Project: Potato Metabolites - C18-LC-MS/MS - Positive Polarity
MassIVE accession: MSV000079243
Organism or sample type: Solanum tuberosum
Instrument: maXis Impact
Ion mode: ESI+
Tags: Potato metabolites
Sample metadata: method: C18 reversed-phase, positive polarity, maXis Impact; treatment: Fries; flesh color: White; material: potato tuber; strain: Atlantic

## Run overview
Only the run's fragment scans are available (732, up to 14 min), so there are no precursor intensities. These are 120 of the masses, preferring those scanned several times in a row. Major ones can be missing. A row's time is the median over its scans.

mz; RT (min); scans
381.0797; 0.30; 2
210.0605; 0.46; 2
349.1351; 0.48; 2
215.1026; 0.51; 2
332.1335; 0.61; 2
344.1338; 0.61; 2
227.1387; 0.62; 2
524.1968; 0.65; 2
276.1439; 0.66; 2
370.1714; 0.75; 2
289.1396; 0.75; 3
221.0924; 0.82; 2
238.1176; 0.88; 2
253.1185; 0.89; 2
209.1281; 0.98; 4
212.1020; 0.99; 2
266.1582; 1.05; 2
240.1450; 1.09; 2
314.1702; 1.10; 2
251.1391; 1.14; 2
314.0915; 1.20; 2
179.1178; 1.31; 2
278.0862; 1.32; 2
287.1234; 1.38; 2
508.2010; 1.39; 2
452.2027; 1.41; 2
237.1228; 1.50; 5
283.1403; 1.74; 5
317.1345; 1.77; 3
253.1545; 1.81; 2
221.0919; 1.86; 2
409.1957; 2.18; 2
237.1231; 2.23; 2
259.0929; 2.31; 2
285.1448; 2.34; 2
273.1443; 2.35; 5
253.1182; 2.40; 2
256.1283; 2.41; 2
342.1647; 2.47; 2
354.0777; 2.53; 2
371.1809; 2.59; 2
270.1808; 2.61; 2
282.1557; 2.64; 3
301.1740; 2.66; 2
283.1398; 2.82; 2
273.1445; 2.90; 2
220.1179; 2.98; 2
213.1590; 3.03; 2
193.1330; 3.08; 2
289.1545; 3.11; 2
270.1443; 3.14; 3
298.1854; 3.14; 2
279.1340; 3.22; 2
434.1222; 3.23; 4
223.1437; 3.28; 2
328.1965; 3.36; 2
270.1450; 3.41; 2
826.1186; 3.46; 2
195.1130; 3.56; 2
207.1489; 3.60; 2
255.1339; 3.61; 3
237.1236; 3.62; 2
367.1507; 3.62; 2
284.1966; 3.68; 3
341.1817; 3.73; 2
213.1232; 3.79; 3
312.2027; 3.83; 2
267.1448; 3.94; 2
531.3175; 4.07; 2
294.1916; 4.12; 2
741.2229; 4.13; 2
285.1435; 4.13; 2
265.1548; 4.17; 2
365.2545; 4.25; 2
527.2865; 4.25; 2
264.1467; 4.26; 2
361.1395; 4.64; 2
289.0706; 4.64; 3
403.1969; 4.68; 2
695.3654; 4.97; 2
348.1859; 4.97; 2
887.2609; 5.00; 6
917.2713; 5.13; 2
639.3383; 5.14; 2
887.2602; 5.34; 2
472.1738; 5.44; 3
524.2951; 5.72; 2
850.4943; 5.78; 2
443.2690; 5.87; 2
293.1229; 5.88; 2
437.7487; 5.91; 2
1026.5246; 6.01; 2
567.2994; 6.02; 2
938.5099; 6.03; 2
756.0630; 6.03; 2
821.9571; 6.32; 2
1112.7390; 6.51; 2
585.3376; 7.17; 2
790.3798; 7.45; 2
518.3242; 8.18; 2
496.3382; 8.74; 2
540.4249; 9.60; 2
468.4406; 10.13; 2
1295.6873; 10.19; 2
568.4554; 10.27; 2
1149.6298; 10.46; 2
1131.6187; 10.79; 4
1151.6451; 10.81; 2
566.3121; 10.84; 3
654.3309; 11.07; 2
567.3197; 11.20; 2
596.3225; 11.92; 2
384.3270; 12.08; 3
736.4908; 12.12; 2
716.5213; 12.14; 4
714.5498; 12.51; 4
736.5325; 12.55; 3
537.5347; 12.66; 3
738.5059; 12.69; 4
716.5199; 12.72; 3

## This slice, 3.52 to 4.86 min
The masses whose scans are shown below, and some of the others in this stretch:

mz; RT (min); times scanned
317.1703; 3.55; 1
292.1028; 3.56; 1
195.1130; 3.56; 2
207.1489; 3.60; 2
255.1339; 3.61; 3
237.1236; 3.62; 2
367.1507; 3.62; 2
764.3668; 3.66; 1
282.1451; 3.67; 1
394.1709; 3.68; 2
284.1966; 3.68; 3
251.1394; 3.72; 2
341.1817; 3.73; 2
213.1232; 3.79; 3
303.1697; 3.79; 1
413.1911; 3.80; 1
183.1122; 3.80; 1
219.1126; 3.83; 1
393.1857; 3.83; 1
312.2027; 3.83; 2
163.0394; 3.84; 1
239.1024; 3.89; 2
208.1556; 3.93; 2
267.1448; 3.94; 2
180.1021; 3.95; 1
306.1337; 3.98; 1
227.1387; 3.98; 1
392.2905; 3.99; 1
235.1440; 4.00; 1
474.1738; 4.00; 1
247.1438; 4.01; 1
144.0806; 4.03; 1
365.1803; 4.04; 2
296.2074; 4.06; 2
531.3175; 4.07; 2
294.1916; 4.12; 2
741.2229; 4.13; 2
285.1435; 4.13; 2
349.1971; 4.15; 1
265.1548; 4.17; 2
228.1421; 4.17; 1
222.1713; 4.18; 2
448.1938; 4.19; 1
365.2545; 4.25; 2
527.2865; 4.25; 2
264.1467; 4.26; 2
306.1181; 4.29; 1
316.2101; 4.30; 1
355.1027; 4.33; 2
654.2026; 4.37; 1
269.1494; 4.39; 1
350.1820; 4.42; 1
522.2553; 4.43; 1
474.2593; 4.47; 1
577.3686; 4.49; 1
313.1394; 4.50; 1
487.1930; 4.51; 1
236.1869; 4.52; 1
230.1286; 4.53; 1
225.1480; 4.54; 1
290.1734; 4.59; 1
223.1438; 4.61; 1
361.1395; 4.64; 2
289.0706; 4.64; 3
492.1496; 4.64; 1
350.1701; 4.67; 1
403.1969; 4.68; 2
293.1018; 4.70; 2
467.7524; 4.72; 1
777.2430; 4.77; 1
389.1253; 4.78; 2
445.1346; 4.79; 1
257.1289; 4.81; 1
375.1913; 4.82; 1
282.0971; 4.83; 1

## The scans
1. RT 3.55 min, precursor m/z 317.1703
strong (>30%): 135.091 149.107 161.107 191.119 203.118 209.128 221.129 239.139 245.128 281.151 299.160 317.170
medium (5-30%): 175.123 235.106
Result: Ion C14H25N2O6+, likely [M+H]+ of C14H24N2O6; structure open. Confidence 0.96.
Ranked candidates for C14H24N2O6 [M+H]+: CC(c1cnc(C(C)C(O)C(O)CO)cn1)C(O)C(O)CO, p=0.15; other, p=0.85
Assigned peaks: 135.091 C8H11N2+; 149.107 C9H13N2+; 161.107 C10H13N2+; 175.123 C11H15N2+; 191.119 C11H15N2O+; 203.118 C12H15N2O+; 209.128 C11H17N2O2+; 221.129 C12H17N2O2+; 235.106 C12H15N2O3+; 239.139 C12H19N2O3+; 245.128 C14H17N2O2+; 281.151 C14H21N2O4+; 299.160 C14H23N2O5+; 317.170 precursor

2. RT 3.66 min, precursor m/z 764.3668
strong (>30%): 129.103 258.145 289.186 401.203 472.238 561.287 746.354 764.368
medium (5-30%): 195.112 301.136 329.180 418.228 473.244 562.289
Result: Ion C31H54N7O15+, likely [M+H]+ of C31H53N7O15; structure open. Confidence 0.99.
Ranked candidates for C31H53N7O15 [M+H]+: CC(=O)NC1C(O)OC(CO)C(O)C1OC(C)C(=O)NC(C)C(=O)NC(CCC(=O)NC(CCCCN)C(=O)NC(C)C(=O)NC(C)C(=O)O)C(=O)O, p=0.52; other, p=0.48
Assigned peaks: 129.103 C6H13N2O+; 195.112 C10H15N2O2+; 289.186 C12H25N4O4+; 301.136 C8H21N4O8+; 561.287 C23H41N6O10+; 746.354 C31H52N7O14+; 764.368 precursor

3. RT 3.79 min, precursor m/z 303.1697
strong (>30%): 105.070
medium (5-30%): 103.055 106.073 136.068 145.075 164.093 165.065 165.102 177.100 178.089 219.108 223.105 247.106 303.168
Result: Small ions: 105.070 C8H9+, 103.055 C8H7+.

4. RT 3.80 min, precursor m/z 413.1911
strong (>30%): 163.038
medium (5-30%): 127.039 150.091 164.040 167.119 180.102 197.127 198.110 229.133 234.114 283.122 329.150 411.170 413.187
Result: Ion C19H29N2O8+, likely [M+H]+ of C19H28N2O8; structure open. Confidence 0.90. Class: Cinnamic acids and derivatives.
Ranked candidates for C19H28N2O8 [M+H]+: O=C(C=Cc1ccc(O)c(O)c1)NCCCCNCC(=O)C(O)C(O)C(O)CO (in silico), p=0.18; other, p=0.82
Assigned peaks: 127.039 C6H7O3+; 150.091 C9H12NO+; 163.038 C9H7O3+; 180.102 C10H14NO2+; 197.127 C10H17N2O2+; 229.133 C14H17N2O+; 234.114 C13H16NO3+; 329.150 C18H21N2O4+; 413.187 precursor

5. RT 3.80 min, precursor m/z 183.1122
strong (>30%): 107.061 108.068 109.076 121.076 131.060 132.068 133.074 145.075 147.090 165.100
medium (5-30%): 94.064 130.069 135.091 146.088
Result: Ion C9H15N2O2+, likely [M+H]+ of C9H14N2O2; structure open. Confidence 0.94.
Assigned peaks: 94.064 C6H8N+; 107.061 C6H7N2+; 108.068 C6H8N2+•; 109.076 C6H9N2+; 121.076 C7H9N2+; 131.060 C8H7N2+; 132.068 C8H8N2+•; 135.091 C8H11N2+

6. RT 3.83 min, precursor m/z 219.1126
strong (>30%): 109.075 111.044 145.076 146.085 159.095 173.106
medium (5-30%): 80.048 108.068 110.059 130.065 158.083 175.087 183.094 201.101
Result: Ion C12H15N2O2+, likely [M+H]+ of C12H14N2O2; structure open.

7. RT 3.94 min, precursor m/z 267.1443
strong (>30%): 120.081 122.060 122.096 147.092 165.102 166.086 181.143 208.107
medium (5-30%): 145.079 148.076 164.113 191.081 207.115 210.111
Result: Ion C12H19N4O3+, likely [M+H]+ of C12H18N4O3; structure open. Confidence 0.74.
Assigned peaks: 120.081 C8H10N+; 122.060 C7H8NO+; 122.096 C8H12N+; 147.092 C9H11N2+; 148.076 C9H10NO+; 165.102 C9H13N2O+; 166.086 C9H12NO2+; 181.143 C9H17N4+; 191.081 C10H11N2O2+; 208.107 C10H14N3O2+

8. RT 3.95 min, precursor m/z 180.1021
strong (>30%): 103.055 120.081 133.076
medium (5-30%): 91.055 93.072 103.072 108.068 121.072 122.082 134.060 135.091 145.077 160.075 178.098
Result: Ion C10H14NO2+, likely [M+H]+ of C10H13NO2; structure open. Some main peaks are unassigned, so the spectrum may be mixed.

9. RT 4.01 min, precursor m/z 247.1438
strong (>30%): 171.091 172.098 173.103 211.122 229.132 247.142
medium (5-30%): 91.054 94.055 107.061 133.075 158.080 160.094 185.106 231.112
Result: The ion is C14H19N2O2+. Confidence 0.99.
Assigned peaks: 91.054 C7H7+; 107.061 C6H7N2+; 133.075 C8H9N2+; 171.091 C11H11N2+; 172.098 C11H12N2+•; 185.106 C12H13N2+; 211.122 C14H15N2+; 229.132 C14H17N2O+; 231.112 C13H15N2O2+; 247.142 precursor

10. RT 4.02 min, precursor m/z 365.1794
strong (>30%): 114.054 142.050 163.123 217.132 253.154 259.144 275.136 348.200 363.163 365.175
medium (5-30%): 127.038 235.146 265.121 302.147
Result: Small ions: 163.123 C10H15N2+, 142.050 C6H8NO3+.

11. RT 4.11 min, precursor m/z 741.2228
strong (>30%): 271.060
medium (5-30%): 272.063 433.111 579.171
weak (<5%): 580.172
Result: The ion is C33H41O19+. Confidence 1.00.
Ranked candidates: Pelargonidin 3-robinobioside-5-glucoside, CC1OC(OCC2OC(Oc3cc4c(OC5OC(CO)C(O)C(O)C5O)cc(O)cc4[o+]c3-c3ccc(O)cc3)C(O)C(O)C2O)C(O)C(O)C1O as [M]+, p=0.15; CC1OC(OC2C(Oc3cc(O)c4c(=O)cc(-c5ccc(OC6OC(CO)C(O)C(O)C6O)cc5)oc4c3)OC(CO)C(O)C2O)C(O)C(O)C1O as [M+H]+, p=0.06; CC1OC(OCC2OC(Oc3cc4c(O)cc(OC5OC(CO)C(O)C(O)C5O)cc4[o+]c3-c3ccc(O)cc3)C(O)C(O)C2O)C(O)C(O)C1O as [M]+, p=0.03; other, p=0.76
Assigned peaks: 271.060 C15H11O5+; 433.111 C21H21O10+; 579.171 C27H31O14+

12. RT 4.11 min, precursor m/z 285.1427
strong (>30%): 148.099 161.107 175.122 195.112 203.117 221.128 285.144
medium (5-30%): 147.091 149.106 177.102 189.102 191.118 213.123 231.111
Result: Ion C13H21N2O5+, likely [M+H]+ of C13H20N2O5; structure open. Confidence 0.93.
Assigned peaks: 147.091 C9H11N2+; 148.099 C9H12N2+•; 149.106 C9H13N2+; 161.107 C10H13N2+; 175.122 C11H15N2+; 177.102 C10H13N2O+; 189.102 C11H13N2O+; 191.118 C11H15N2O+; 195.112 C10H15N2O2+; 203.117 C12H15N2O+; 213.123 C10H17N2O3+; 221.128 C12H17N2O2+; 231.111 C13H15N2O2+; 285.144 precursor

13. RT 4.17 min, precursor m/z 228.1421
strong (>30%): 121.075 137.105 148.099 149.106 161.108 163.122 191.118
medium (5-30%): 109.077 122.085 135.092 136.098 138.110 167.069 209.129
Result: Tentative composition C11H19N2O3+. What was isolated is the M+1 isotope of that ion. Confidence 0.70.

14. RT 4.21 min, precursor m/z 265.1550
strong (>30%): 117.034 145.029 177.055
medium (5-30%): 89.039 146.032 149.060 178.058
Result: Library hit: Feruloylputrescine; C14H20N2O3; [M+H]+; c1cc(C=CC(=O)NCCCCN)cc(OC)c1O.
Assigned peaks: 89.039 C7H5+; 117.034 C8H5O+; 145.029 C9H5O2+; 149.060 C9H9O2+; 177.055 C10H9O3+ feruloyl acylium

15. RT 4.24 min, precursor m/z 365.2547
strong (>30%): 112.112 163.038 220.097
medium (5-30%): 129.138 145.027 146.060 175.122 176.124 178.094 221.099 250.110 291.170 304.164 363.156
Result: Ion C19H33N4O3+, likely [M+H]+ of C19H32N4O3; structure open. Confidence 0.96.
Ranked candidates for C19H32N4O3 [M+H]+: COC(=O)c1ccc(C(=O)NCCCNCCCCNCCCN)cc1, p=0.21; NCCCNCCCCNCCCNC(=O)C=Cc1ccc(O)c(O)c1 (in silico), p=0.15; other, p=0.64
Assigned peaks: 112.112 C7H14N+; 129.138 C7H17N2+; 146.060 C9H8NO+; 163.038 C9H7O3+; 175.122 C11H15N2+; 220.097 C12H14NO3+; 291.170 C16H23N2O3+

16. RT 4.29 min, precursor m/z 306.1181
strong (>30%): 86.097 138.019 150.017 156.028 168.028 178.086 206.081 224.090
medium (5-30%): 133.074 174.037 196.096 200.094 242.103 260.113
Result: The ion is C12H20NO8+. Confidence 0.99.
Assigned peaks: 86.097 C5H12N+; 138.019 C6H4NO3+; 156.028 C6H6NO4+; 168.028 C7H6NO4+; 178.086 C10H12NO2+; 196.096 C10H14NO3+; 206.081 C11H12NO3+; 224.090 C11H14NO4+; 242.103 C11H16NO5+; 260.113 C11H18NO6+

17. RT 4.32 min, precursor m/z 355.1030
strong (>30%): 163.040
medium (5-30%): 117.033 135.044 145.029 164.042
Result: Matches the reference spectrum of Chlorogenic Acid. Formula C16H18O9, ion [M+H]+, structure O=C(C=Cc1ccc(O)c(O)c1)OC1CC(O)(C(=O)O)CC(O)C1O. Ambiguous: Cryptochlorogenic acid (O=C(C=Cc1ccc(O)c(O)c1)OC1C(O)CC(O)(C(=O)O)CC1O) fits too.
Assigned peaks: 117.033 C8H5O+; 135.044 C8H7O2+; 145.029 C9H5O2+; 163.040 C9H7O3+

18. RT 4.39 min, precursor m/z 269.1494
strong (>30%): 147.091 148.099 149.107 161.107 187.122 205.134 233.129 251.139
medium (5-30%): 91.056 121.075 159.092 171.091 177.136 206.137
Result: Ion C13H21N2O4+, likely [M+H]+ of C13H20N2O4; structure open. Confidence 0.92.
Assigned peaks: 147.091 C9H11N2+; 148.099 C9H12N2+•; 149.107 C9H13N2+; 159.092 C10H11N2+; 161.107 C10H13N2+; 171.091 C11H11N2+; 187.122 C12H15N2+; 205.134 C12H17N2O+; 233.129 C13H17N2O2+; 251.139 C13H19N2O3+

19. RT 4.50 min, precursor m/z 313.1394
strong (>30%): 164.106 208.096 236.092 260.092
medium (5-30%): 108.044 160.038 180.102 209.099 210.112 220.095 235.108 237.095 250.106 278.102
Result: Ion C14H21N2O6+, likely [M+H]+ of C14H20N2O6; structure open. Confidence 0.75.
Assigned peaks: 108.044 C6H6NO+; 160.038 C9H6NO2+; 164.106 C10H14NO+; 180.102 C10H14NO2+; 208.096 C11H14NO3+; 210.112 C11H16NO3+; 220.095 C12H14NO3+; 235.108 C12H15N2O3+; 236.092 C12H14NO4+; 250.106 C13H16NO4+; 260.092 C14H14NO4+; 278.102 C14H16NO5+

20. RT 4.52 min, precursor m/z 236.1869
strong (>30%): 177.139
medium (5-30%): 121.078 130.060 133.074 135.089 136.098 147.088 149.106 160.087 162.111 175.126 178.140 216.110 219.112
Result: Tentative composition C12H22N5+. The call may need more than this one scan.

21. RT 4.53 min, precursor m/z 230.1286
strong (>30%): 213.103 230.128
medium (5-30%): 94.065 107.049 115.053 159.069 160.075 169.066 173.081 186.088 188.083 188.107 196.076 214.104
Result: Ion C13H16N3O+, likely [M+H]+ of C13H15N3O; structure open. Confidence 0.91.
Assigned peaks: 94.065 C6H8N+; 107.049 C7H7O+; 115.053 C9H7+; 160.075 C10H10NO+; 188.107 C12H14NO+; 213.103 C13H13N2O+; 230.128 precursor

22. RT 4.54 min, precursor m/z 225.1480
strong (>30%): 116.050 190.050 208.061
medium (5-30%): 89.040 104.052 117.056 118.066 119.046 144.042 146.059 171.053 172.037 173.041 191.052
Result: Tentative composition C13H21O3+. Some main peaks are unassigned, so the spectrum may be mixed.

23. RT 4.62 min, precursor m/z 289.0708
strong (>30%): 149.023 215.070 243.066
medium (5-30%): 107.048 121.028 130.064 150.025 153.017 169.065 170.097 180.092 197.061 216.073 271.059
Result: The ion is C15H13O6+. Confidence 1.00.
Assigned peaks: 107.048 C7H7O+; 121.028 C7H5O2+; 149.023 C8H5O3+; 153.017 C7H5O4+; 169.065 C12H9O+; 197.061 C13H9O2+; 215.070 C13H11O3+; 243.066 C14H11O4+; 271.059 C15H11O5+

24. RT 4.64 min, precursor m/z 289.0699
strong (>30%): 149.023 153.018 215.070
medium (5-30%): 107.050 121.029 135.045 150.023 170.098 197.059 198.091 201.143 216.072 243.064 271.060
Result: [M+H]+ of C15H12O6. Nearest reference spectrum Dihydrokaempferol, O=C1c2c(O)cc(O)cc2OC(c2ccc(O)cc2)C1O; the fit is partial, so an isomer is as likely.
Assigned peaks: 107.050 C7H7O+; 121.029 C7H5O2+; 135.045 C8H7O2+; 149.023 C8H5O3+; 153.018 C7H5O4+; 197.059 C13H9O2+; 215.070 C13H11O3+; 243.064 C14H11O4+; 271.060 C15H11O5+

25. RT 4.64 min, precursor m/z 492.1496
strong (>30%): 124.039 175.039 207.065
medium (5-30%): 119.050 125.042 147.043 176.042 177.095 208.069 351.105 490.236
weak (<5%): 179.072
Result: Ion C23H26NO11+, likely [M+H]+ of C23H25NO11; structure open. Confidence 0.93.
Ranked candidates for C23H25NO11 [M+H]+: COc1cc(C=CC(=O)OCC2OC(OC(=O)c3cccnc3)C(O)C(O)C2O)cc(OC)c1O (in silico), p=0.21; other, p=0.79
Assigned peaks: 119.050 C8H7O+; 124.039 C6H6NO2+; 147.043 C9H7O2+; 175.039 C10H7O3+; 207.065 C11H11O4+; 351.105 C17H19O8+

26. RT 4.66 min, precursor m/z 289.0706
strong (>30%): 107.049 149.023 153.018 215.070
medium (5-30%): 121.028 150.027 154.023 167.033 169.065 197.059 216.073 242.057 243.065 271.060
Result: Dihydrokaempferol, C15H12O6, [M+H]+, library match (level 2). SMILES O=C1c2c(O)cc(O)cc2OC(c2ccc(O)cc2)C1O The isomer O=C1C(O)c2c(O)cc(O)cc2OC1c1ccc(O)cc1 fits about as well.
Assigned peaks: 107.049 C7H7O+; 121.028 C7H5O2+; 149.023 C8H5O3+; 153.018 C7H5O4+; 167.033 C8H7O4+; 169.065 C12H9O+; 197.059 C13H9O2+; 215.070 C13H11O3+; 242.057 C14H10O4+•; 243.065 C14H11O4+; 271.060 C15H11O5+

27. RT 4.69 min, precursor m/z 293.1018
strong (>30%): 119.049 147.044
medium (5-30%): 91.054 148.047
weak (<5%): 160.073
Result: The ion is C15H17O6+. Confidence 0.99.
Assigned peaks: 91.054 C7H7+; 119.049 C8H7O+; 147.044 C9H7O2+

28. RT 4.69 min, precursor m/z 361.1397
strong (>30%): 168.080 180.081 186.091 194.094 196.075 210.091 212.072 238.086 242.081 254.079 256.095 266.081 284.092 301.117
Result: Ion C18H21N2O6+, likely [M+H]+ of C18H20N2O6; structure open. Confidence 0.93.
Assigned peaks: 168.080 C12H10N+; 180.081 C13H10N+; 186.091 C12H12NO+; 194.094 C11H14O3+•; 196.075 C13H10NO+; 210.091 C14H12NO+; 212.072 C13H10NO2+; 238.086 C15H12NO2+; 242.081 C14H12NO3+; 254.079 C15H12NO3+; 256.095 C15H14NO3+; 266.081 C16H12NO3+; 284.092 C16H14NO4+; 301.117 C16H17N2O4+

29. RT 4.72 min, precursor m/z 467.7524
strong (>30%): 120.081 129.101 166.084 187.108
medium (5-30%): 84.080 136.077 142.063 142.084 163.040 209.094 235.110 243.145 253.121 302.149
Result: Small ions: 136.077 C8H10NO+, 120.081 C8H10N+, 84.080 C5H10N+. Possible markers: 136.077 (tyrosine immonium), 120.081 (phenylalanine immonium), 84.080 (lysine or pipecolate immonium).

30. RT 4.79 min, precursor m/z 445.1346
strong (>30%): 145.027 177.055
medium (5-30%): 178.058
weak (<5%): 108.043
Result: Ion C19H25O12+, likely [M+H]+ of C19H24O12; structure open. Confidence 0.96. Class: Organooxygen compounds.
Assigned peaks: 145.027 C9H5O2+; 177.055 C10H9O3+

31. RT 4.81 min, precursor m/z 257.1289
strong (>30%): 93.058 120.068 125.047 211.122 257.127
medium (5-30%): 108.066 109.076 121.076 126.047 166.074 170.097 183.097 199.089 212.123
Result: The ion is C15H17N2O2+. Confidence 0.99.
Assigned peaks: 93.058 C6H7N+•; 109.076 C6H9N2+; 120.068 C7H8N2+•; 121.076 C7H9N2+; 125.047 C6H7NO2+•; 126.047 C10H6+•; 166.074 C8H10N2O2+•; 170.097 C12H12N+; 211.122 C14H15N2+; 257.127 precursor

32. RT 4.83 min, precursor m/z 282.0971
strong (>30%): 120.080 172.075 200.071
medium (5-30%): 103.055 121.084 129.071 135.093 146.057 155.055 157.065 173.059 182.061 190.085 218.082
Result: Ion C13H16NO6+, likely [M+H]+ of C13H15NO6; structure open. Confidence 0.93.
Ranked candidates for C13H15NO6 [M+H]+: O=C(O)CC(O)C(=O)NC(Cc1ccccc1)C(=O)O (in silico), p=0.13; O=C(CC(O)C(=O)O)NC(Cc1ccccc1)C(=O)O (in silico), p=0.07; other, p=0.80
Assigned peaks: 103.055 C8H7+; 120.080 C8H10N+; 129.071 C10H9+; 155.055 C4H11O6+; 157.065 C11H9O+; 172.075 C11H10NO+; 173.059 C11H9O2+; 182.061 C12H8NO+; 190.085 C11H12NO2+; 200.071 C12H10NO2+; 218.082 C12H12NO3+

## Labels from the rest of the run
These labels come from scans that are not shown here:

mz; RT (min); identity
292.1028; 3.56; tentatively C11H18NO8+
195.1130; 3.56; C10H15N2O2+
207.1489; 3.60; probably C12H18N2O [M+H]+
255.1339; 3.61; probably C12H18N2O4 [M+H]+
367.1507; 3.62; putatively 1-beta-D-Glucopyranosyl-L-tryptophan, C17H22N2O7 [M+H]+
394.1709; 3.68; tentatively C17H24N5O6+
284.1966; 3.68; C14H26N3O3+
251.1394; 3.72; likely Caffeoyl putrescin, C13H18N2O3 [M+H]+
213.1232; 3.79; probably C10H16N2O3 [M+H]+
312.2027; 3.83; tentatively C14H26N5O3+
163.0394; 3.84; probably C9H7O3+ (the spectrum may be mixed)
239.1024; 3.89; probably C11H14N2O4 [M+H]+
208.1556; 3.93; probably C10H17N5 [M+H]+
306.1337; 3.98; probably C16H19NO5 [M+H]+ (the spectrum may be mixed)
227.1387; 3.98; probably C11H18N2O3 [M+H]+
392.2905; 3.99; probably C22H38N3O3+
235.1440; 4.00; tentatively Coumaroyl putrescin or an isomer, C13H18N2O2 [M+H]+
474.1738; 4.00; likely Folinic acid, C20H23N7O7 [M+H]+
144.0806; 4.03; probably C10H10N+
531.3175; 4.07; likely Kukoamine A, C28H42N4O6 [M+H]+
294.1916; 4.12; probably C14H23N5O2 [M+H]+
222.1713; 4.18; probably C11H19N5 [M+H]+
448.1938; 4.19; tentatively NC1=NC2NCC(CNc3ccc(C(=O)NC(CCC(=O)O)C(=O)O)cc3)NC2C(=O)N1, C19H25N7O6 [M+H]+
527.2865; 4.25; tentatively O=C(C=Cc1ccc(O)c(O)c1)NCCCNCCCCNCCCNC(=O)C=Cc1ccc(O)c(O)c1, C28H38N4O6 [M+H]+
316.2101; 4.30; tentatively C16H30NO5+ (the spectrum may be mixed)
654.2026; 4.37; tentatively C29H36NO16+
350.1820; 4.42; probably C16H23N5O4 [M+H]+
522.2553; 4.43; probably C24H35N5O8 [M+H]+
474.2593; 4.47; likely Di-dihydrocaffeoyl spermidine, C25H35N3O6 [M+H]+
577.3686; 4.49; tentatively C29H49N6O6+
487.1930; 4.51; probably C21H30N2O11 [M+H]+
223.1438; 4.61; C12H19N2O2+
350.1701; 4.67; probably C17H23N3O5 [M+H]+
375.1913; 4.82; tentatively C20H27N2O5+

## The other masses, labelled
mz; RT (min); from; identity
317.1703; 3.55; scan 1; probably C14H24N2O6 [M+H]+
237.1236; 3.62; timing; probably [M+H-H2O]+ of the molecule that gives 255.1339 (C12H18N2O4)
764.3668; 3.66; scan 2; probably C31H53N7O15 [M+H]+
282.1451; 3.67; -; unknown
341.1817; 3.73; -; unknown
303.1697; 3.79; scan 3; unknown
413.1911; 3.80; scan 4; probably C19H28N2O8 [M+H]+
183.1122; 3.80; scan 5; probably C9H14N2O2 [M+H]+
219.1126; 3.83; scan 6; probably C12H14N2O2 [M+H]+
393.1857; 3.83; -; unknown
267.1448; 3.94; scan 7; probably C12H18N4O3 [M+H]+
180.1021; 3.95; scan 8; probably C10H13NO2 [M+H]+ (the spectrum may be mixed)
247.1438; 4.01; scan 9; C14H19N2O2+
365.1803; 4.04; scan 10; unknown
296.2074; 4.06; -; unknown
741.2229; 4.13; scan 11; C33H41O19+
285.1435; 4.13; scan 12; probably C13H20N2O5 [M+H]+
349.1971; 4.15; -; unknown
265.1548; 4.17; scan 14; putatively Feruloylputrescine, C14H20N2O3 [M+H]+
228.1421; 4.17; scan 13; perhaps an isotope peak of C11H19N2O3+
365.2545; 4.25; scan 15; probably C19H32N4O3 [M+H]+
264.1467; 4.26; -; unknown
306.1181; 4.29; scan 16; C12H20NO8+
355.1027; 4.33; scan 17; putatively Chlorogenic Acid or an isomer, C16H18O9 [M+H]+
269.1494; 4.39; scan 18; probably C13H20N2O4 [M+H]+
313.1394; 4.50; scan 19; probably C14H20N2O6 [M+H]+
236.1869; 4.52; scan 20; tentatively C12H22N5+
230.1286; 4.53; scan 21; probably C13H15N3O [M+H]+
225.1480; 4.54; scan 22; tentatively C13H21O3+ (the spectrum may be mixed)
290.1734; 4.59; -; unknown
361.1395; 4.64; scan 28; probably C18H20N2O6 [M+H]+
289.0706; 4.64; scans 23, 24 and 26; putatively Dihydrokaempferol or an isomer, C15H12O6 [M+H]+
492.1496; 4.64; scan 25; probably C23H25NO11 [M+H]+
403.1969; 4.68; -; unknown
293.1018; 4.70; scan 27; C15H17O6+
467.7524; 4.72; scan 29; unknown
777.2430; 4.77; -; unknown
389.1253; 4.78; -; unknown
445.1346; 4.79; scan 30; probably C19H24O12 [M+H]+
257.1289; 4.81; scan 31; C15H17N2O2+
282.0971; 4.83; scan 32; probably C13H15NO6 [M+H]+

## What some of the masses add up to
- At 3.61 min, 2 masses probably come from one molecule, C12H18N2O4: 255.1339 [M+H]+ and 237.1236 [M+H-H2O]+.